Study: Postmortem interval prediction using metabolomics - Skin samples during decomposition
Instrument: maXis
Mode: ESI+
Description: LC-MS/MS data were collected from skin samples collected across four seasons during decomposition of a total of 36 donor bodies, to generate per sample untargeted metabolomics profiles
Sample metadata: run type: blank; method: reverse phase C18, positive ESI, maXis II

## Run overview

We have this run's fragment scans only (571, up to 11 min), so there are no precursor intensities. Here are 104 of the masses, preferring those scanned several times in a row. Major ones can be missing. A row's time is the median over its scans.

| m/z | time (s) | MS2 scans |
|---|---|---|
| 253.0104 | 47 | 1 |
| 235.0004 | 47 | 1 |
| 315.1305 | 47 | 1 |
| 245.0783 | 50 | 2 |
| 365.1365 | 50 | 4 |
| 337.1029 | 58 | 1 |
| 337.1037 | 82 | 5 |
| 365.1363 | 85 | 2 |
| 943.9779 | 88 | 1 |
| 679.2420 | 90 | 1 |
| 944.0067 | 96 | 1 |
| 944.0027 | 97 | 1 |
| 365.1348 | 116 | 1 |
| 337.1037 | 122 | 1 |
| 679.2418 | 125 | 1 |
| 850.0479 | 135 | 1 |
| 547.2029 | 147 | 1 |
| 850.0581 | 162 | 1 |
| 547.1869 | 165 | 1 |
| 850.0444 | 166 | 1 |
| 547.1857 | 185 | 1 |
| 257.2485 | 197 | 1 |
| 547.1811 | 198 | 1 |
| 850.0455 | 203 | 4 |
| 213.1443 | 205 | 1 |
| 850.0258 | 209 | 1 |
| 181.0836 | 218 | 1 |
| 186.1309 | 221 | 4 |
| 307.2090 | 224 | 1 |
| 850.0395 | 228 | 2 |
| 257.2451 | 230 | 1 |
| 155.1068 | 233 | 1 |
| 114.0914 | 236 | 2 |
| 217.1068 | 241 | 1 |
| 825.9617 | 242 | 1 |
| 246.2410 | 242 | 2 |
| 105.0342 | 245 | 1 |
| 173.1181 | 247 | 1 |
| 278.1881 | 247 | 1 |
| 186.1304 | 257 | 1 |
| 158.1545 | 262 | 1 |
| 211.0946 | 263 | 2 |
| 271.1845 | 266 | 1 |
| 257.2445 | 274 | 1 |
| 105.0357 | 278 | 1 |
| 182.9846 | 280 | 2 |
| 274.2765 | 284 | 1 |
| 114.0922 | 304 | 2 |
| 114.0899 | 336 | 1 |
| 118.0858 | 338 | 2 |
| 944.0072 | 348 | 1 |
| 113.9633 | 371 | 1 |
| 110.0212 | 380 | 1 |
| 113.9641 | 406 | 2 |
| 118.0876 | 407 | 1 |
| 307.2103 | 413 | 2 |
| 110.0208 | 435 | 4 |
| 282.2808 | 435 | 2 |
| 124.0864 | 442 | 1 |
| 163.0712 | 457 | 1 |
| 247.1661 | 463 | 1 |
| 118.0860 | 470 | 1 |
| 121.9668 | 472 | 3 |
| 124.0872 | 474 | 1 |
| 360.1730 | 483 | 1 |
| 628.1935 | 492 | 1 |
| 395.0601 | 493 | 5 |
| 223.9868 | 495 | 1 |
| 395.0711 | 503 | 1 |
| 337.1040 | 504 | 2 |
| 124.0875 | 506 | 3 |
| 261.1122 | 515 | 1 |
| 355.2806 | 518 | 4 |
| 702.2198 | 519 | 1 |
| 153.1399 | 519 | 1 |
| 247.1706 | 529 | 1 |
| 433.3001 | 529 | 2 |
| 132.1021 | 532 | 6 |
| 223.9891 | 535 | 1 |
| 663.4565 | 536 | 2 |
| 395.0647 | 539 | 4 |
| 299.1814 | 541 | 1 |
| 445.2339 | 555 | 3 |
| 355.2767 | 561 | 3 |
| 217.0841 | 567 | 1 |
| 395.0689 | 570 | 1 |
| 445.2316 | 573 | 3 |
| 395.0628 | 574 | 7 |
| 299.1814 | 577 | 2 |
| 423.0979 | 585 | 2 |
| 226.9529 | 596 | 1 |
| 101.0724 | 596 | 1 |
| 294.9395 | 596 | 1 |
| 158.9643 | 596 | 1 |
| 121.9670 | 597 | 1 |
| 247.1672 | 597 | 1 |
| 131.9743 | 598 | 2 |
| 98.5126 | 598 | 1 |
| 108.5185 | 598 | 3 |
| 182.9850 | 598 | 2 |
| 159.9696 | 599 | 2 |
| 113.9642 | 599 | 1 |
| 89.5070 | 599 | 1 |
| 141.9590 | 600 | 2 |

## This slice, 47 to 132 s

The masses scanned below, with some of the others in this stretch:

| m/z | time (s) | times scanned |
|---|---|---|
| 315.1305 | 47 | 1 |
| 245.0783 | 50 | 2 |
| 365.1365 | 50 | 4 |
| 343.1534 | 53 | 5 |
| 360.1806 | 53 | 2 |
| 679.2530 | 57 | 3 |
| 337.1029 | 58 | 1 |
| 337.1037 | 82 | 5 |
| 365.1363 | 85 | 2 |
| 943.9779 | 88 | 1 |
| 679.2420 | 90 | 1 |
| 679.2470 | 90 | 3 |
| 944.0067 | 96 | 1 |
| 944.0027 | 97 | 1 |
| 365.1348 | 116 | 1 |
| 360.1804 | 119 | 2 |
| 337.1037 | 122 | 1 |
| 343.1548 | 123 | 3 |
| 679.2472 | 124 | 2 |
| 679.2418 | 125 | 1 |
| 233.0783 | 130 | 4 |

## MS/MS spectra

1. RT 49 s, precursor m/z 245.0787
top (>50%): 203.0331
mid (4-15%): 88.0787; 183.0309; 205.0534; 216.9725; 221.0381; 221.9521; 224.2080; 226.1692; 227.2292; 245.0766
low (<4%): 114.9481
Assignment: Neutral losses: C3H6 to 203.0331. Ranked ion formulas (unconfirmed): C14H13O4+, score 0.09. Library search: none.

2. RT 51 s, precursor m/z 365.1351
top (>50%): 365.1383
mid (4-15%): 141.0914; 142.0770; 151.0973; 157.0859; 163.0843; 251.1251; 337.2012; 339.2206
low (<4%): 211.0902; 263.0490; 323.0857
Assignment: Likely Di(propylene glycol) dibenzoate, CC(COCC(C)OC(=O)c1ccccc1)OC(=O)c1ccccc1 (C20H22O5, [M+Na]+). Another ion of the same compound would help confirm this.
Peak formulas, by exact mass: 365.1383 = precursor; 323.0857 = C17H16NaO5+ (loss of C3H6); 157.0859 = C8H13O3+; 151.0973 = C6H15O4+; 141.0914 = C8H13O2+

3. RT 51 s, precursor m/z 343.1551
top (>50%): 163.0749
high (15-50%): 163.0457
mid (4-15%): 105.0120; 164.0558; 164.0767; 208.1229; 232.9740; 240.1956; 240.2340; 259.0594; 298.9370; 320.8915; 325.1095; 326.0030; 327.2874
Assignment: [M+H]+ of C20H22O5; best candidate, uncertain: Di(propylene glycol) dibenzoate, CC(COCC(C)OC(=O)c1ccccc1)OC(=O)c1ccccc1.
Candidates for C20H22O5 [M+H]+, with the chance of each: Di(propylene glycol) dibenzoate, CC(COCC(C)OC(=O)c1ccccc1)OC(=O)c1ccccc1: 0.66; other: 0.34
Peak formulas, by exact mass: 259.0594 = C14H11O5+ (loss of C6H12); 163.0749 = C10H11O2+ (loss of C10H12O3)

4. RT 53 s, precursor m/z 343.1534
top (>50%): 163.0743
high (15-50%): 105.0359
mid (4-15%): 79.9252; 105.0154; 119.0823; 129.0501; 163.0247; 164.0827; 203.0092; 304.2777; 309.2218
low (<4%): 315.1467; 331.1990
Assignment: Likely Di(propylene glycol) dibenzoate, CC(COCC(C)OC(=O)c1ccccc1)OC(=O)c1ccccc1 (C20H22O5, [M+H]+). This scan alone may not settle the call.
Candidates for C20H22O5 [M+H]+, with the chance of each: Di(propylene glycol) dibenzoate, CC(COCC(C)OC(=O)c1ccccc1)OC(=O)c1ccccc1: 0.79; 2-(2-benzoyloxypropoxy)propyl benzoate, CC(COC(=O)c1ccccc1)OCC(C)OC(=O)c1ccccc1: 0.04; other: 0.17
Peak formulas, by exact mass: 163.0743 = C10H11O2+ (loss of C10H12O3)

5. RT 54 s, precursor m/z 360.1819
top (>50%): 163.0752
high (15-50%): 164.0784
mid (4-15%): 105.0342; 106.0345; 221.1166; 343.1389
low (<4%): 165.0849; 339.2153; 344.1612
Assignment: [M+NH4]+ of C20H22O5; best candidate, uncertain: Di(propylene glycol) dibenzoate, CC(COCC(C)OC(=O)c1ccccc1)OC(=O)c1ccccc1.
Candidates for C20H22O5 [M+NH4]+, with the chance of each: Di(propylene glycol) dibenzoate, CC(COCC(C)OC(=O)c1ccccc1)OC(=O)c1ccccc1: 0.62; 2-(2-benzoyloxypropoxy)propyl benzoate, CC(COC(=O)c1ccccc1)OCC(C)OC(=O)c1ccccc1: 0.14; 2-(1-benzoyloxypropan-2-yloxy)propyl benzoate, CC(COC(=O)c1ccccc1)OC(C)COC(=O)c1ccccc1: 0.06; 3-(3-benzoyloxypropoxy)propyl benzoate, O=C(OCCCOCCCOC(=O)c1ccccc1)c1ccccc1: 0.04; other: 0.14
Peak formulas, by exact mass: 221.1166 = C13H17O3+ (loss of C7H9NO2); 163.0752 = C10H11O2+ (loss of C10H15NO3); 105.0342 = C7H5O+

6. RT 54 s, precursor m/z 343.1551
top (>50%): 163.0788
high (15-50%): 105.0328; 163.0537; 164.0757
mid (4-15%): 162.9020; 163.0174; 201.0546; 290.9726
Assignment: The ion is C20H23O5+. This scan alone may not settle the call. Some main peaks are unassigned, so the spectrum may be mixed.

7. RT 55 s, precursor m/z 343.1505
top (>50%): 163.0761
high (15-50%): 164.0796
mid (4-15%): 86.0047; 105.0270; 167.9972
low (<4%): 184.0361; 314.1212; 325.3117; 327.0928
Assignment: Likely Di(propylene glycol) dibenzoate, CC(COCC(C)OC(=O)c1ccccc1)OC(=O)c1ccccc1 (C20H22O5, [M+H]+). This scan alone may not settle the call.
Candidates for C20H22O5 [M+H]+, with the chance of each: Di(propylene glycol) dibenzoate, CC(COCC(C)OC(=O)c1ccccc1)OC(=O)c1ccccc1: 0.76; 2-(2-benzoyloxypropoxy)propyl benzoate, CC(COC(=O)c1ccccc1)OCC(C)OC(=O)c1ccccc1: 0.04; other: 0.20
Peak formulas, by exact mass: 163.0761 = C10H11O2+ (loss of C10H12O3)

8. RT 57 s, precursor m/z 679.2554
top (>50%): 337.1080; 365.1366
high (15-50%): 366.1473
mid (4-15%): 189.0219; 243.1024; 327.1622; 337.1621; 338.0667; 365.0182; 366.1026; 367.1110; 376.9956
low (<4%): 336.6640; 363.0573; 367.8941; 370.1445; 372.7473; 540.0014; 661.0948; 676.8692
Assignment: Ranked ion formulas (unconfirmed): C33H43O15+, score 0.35. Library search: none.

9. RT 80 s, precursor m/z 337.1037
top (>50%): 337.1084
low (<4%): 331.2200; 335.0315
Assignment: The ion is C18H18NaO5+. Another ion of the same compound would help confirm this.

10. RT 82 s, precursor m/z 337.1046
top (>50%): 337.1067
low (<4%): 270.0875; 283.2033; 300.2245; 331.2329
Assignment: Tentative composition C18H18NaO5+. Another ion of the same compound would help confirm this.

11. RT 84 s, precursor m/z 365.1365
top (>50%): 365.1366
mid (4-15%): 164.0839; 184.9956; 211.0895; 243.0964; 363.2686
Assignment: Tentative composition C20H22NaO5+. This scan alone may not settle the call.

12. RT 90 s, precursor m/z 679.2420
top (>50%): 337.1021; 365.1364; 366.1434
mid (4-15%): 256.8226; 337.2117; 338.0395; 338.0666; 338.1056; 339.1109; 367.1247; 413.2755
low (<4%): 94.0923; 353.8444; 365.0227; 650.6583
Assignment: Tentative composition C35H35N8O5S+. This scan alone may not settle the call.
Candidates for C35H34N8O5S [M+H]+, with the chance of each: [C-]#[N+]C(=Cc1cc2c(s1)-c1ccc(N(C)CCOC(=O)NCc3ccc(COc4nc(N)nc5nc[nH]c45)cc3)cc1C2(C)C)C(=O)OC: 0.19; COC(=O)C(C#N)=Cc1cc2c(s1)-c1ccc(N(C)CCOC(=O)NCc3ccc(COc4nc(N)nc5nc[nH]c45)cc3)cc1C2(C)C: 0.09; other: 0.72

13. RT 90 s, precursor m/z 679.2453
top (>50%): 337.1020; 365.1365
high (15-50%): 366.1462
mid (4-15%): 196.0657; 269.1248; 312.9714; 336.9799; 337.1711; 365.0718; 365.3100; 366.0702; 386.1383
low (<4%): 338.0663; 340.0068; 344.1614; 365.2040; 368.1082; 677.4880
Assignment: Tentative composition C35H35N8O5S+. This scan alone may not settle the call.
Candidates for C35H34N8O5S [M+H]+, with the chance of each: [C-]#[N+]C(=Cc1cc2c(s1)-c1ccc(N(C)CCOC(=O)NCc3ccc(COc4nc(N)nc5nc[nH]c45)cc3)cc1C2(C)C)C(=O)OC: 0.17; COC(=O)C(C#N)=Cc1cc2c(s1)-c1ccc(N(C)CCOC(=O)NCc3ccc(COc4nc(N)nc5nc[nH]c45)cc3)cc1C2(C)C: 0.08; other: 0.75

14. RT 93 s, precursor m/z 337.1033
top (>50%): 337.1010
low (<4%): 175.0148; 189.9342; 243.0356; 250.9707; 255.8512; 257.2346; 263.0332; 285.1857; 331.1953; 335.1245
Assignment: The ion is C18H18NaO5+. Another ion of the same compound would help confirm this.

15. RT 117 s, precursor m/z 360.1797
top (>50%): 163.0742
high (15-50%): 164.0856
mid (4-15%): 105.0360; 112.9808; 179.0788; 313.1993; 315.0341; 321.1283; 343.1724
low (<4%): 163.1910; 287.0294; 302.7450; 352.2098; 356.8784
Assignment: Tentative composition C20H26NO5+. This scan alone may not settle the call.
Peak formulas, by exact mass: 163.0742 = C10H11O2+ (loss of C10H15NO3)

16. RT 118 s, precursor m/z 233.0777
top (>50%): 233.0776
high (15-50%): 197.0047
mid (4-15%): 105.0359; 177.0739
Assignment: Tentative composition C11H14NaO4+. Another ion of the same compound would help confirm this.

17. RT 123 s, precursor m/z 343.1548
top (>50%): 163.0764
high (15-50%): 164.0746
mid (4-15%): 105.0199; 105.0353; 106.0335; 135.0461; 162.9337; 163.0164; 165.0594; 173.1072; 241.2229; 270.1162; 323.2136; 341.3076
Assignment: Likely Di(propylene glycol) dibenzoate, CC(COCC(C)OC(=O)c1ccccc1)OC(=O)c1ccccc1 (C20H22O5, [M+H]+). This scan alone may not settle the call.
Candidates for C20H22O5 [M+H]+, with the chance of each: Di(propylene glycol) dibenzoate, CC(COCC(C)OC(=O)c1ccccc1)OC(=O)c1ccccc1: 0.75; 3-(3-benzoyloxypropoxy)propyl benzoate, O=C(OCCCOCCCOC(=O)c1ccccc1)c1ccccc1: 0.07; 2-(2-benzoyloxypropoxy)propyl benzoate, CC(COC(=O)c1ccccc1)OCC(C)OC(=O)c1ccccc1: 0.07; other: 0.11
Peak formulas, by exact mass: 163.0764 = C10H11O2+ (loss of C10H12O3); 105.0353 = C7H5O+ benzoyl; 105.0199 = C3H5O4+

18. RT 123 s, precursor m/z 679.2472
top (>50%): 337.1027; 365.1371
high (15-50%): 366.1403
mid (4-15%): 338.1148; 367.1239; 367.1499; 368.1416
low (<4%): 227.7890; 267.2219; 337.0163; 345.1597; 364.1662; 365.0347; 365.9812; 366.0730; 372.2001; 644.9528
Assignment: Tentative composition C35H35N8O5S+. This scan alone may not settle the call.
Candidates for C35H34N8O5S [M+H]+, with the chance of each: [C-]#[N+]C(=Cc1cc2c(s1)-c1ccc(N(C)CCOC(=O)NCc3ccc(COc4nc(N)nc5nc[nH]c45)cc3)cc1C2(C)C)C(=O)OC: 0.21; COC(=O)C(C#N)=Cc1cc2c(s1)-c1ccc(N(C)CCOC(=O)NCc3ccc(COc4nc(N)nc5nc[nH]c45)cc3)cc1C2(C)C: 0.06; other: 0.73

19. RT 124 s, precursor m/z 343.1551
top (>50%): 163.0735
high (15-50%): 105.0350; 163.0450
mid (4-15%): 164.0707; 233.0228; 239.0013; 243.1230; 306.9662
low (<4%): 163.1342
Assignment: The ion is C20H23O5+. This scan alone may not settle the call. Some main peaks are unassigned, so the spectrum may be mixed.

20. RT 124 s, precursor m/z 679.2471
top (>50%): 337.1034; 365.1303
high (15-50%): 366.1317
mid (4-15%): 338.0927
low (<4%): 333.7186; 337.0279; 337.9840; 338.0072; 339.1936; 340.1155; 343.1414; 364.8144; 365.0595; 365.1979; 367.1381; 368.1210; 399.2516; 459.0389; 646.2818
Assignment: Tentative composition C35H35N8O5S+. This scan alone may not settle the call.
Candidates for C35H34N8O5S [M+H]+, with the chance of each: [C-]#[N+]C(=Cc1cc2c(s1)-c1ccc(N(C)CCOC(=O)NCc3ccc(COc4nc(N)nc5nc[nH]c45)cc3)cc1C2(C)C)C(=O)OC: 0.21; COC(=O)C(C#N)=Cc1cc2c(s1)-c1ccc(N(C)CCOC(=O)NCc3ccc(COc4nc(N)nc5nc[nH]c45)cc3)cc1C2(C)C: 0.06; other: 0.73

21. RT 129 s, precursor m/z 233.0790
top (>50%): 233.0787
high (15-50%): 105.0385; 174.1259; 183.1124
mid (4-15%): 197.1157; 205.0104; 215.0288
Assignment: Tentative composition C11H14NaO4+. Another ion of the same compound would help confirm this.

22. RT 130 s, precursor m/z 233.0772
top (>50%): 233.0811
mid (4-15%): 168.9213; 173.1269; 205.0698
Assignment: Tentative composition C11H14NaO4+. Another ion of the same compound would help confirm this.

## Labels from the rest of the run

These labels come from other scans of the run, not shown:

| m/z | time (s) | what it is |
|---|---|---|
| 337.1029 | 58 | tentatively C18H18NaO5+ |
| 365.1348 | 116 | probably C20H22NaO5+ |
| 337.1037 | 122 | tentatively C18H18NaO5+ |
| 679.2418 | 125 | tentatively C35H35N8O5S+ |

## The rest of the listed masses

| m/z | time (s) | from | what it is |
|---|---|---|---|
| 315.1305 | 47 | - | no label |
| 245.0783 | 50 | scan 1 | no label |
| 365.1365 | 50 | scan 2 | likely Di(propylene glycol) dibenzoate, C20H22O5 [M+Na]+, usually a lab contaminant |
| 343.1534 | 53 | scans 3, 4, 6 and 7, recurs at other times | likely Di(propylene glycol) dibenzoate, C20H22O5 [M+H]+, usually a lab contaminant (perhaps background, or a peak's tail) |
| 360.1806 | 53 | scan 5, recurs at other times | tentatively Di(propylene glycol) dibenzoate, C20H22O5 [M+NH4]+, usually a lab contaminant (perhaps background, or a peak's tail) |
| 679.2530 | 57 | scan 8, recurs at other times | no label (perhaps background, or a peak's tail) |
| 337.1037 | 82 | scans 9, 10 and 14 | probably C18H18NaO5+ |
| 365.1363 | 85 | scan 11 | tentatively C20H22NaO5+ |
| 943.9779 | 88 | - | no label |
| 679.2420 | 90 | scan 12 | tentatively C35H35N8O5S+ |
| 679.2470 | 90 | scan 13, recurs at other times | tentatively C35H35N8O5S+ (perhaps background, or a peak's tail) |
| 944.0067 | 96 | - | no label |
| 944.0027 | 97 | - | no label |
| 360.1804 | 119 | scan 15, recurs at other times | tentatively C20H26NO5+ (perhaps background, or a peak's tail) |
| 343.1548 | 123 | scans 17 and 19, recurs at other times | likely Di(propylene glycol) dibenzoate, C20H22O5 [M+H]+, usually a lab contaminant (perhaps background, or a peak's tail) |
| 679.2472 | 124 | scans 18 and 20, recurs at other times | tentatively C35H35N8O5S+ (perhaps background, or a peak's tail) |
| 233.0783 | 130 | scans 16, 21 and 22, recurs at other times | tentatively C11H14NaO4+ (perhaps background, or a peak's tail) |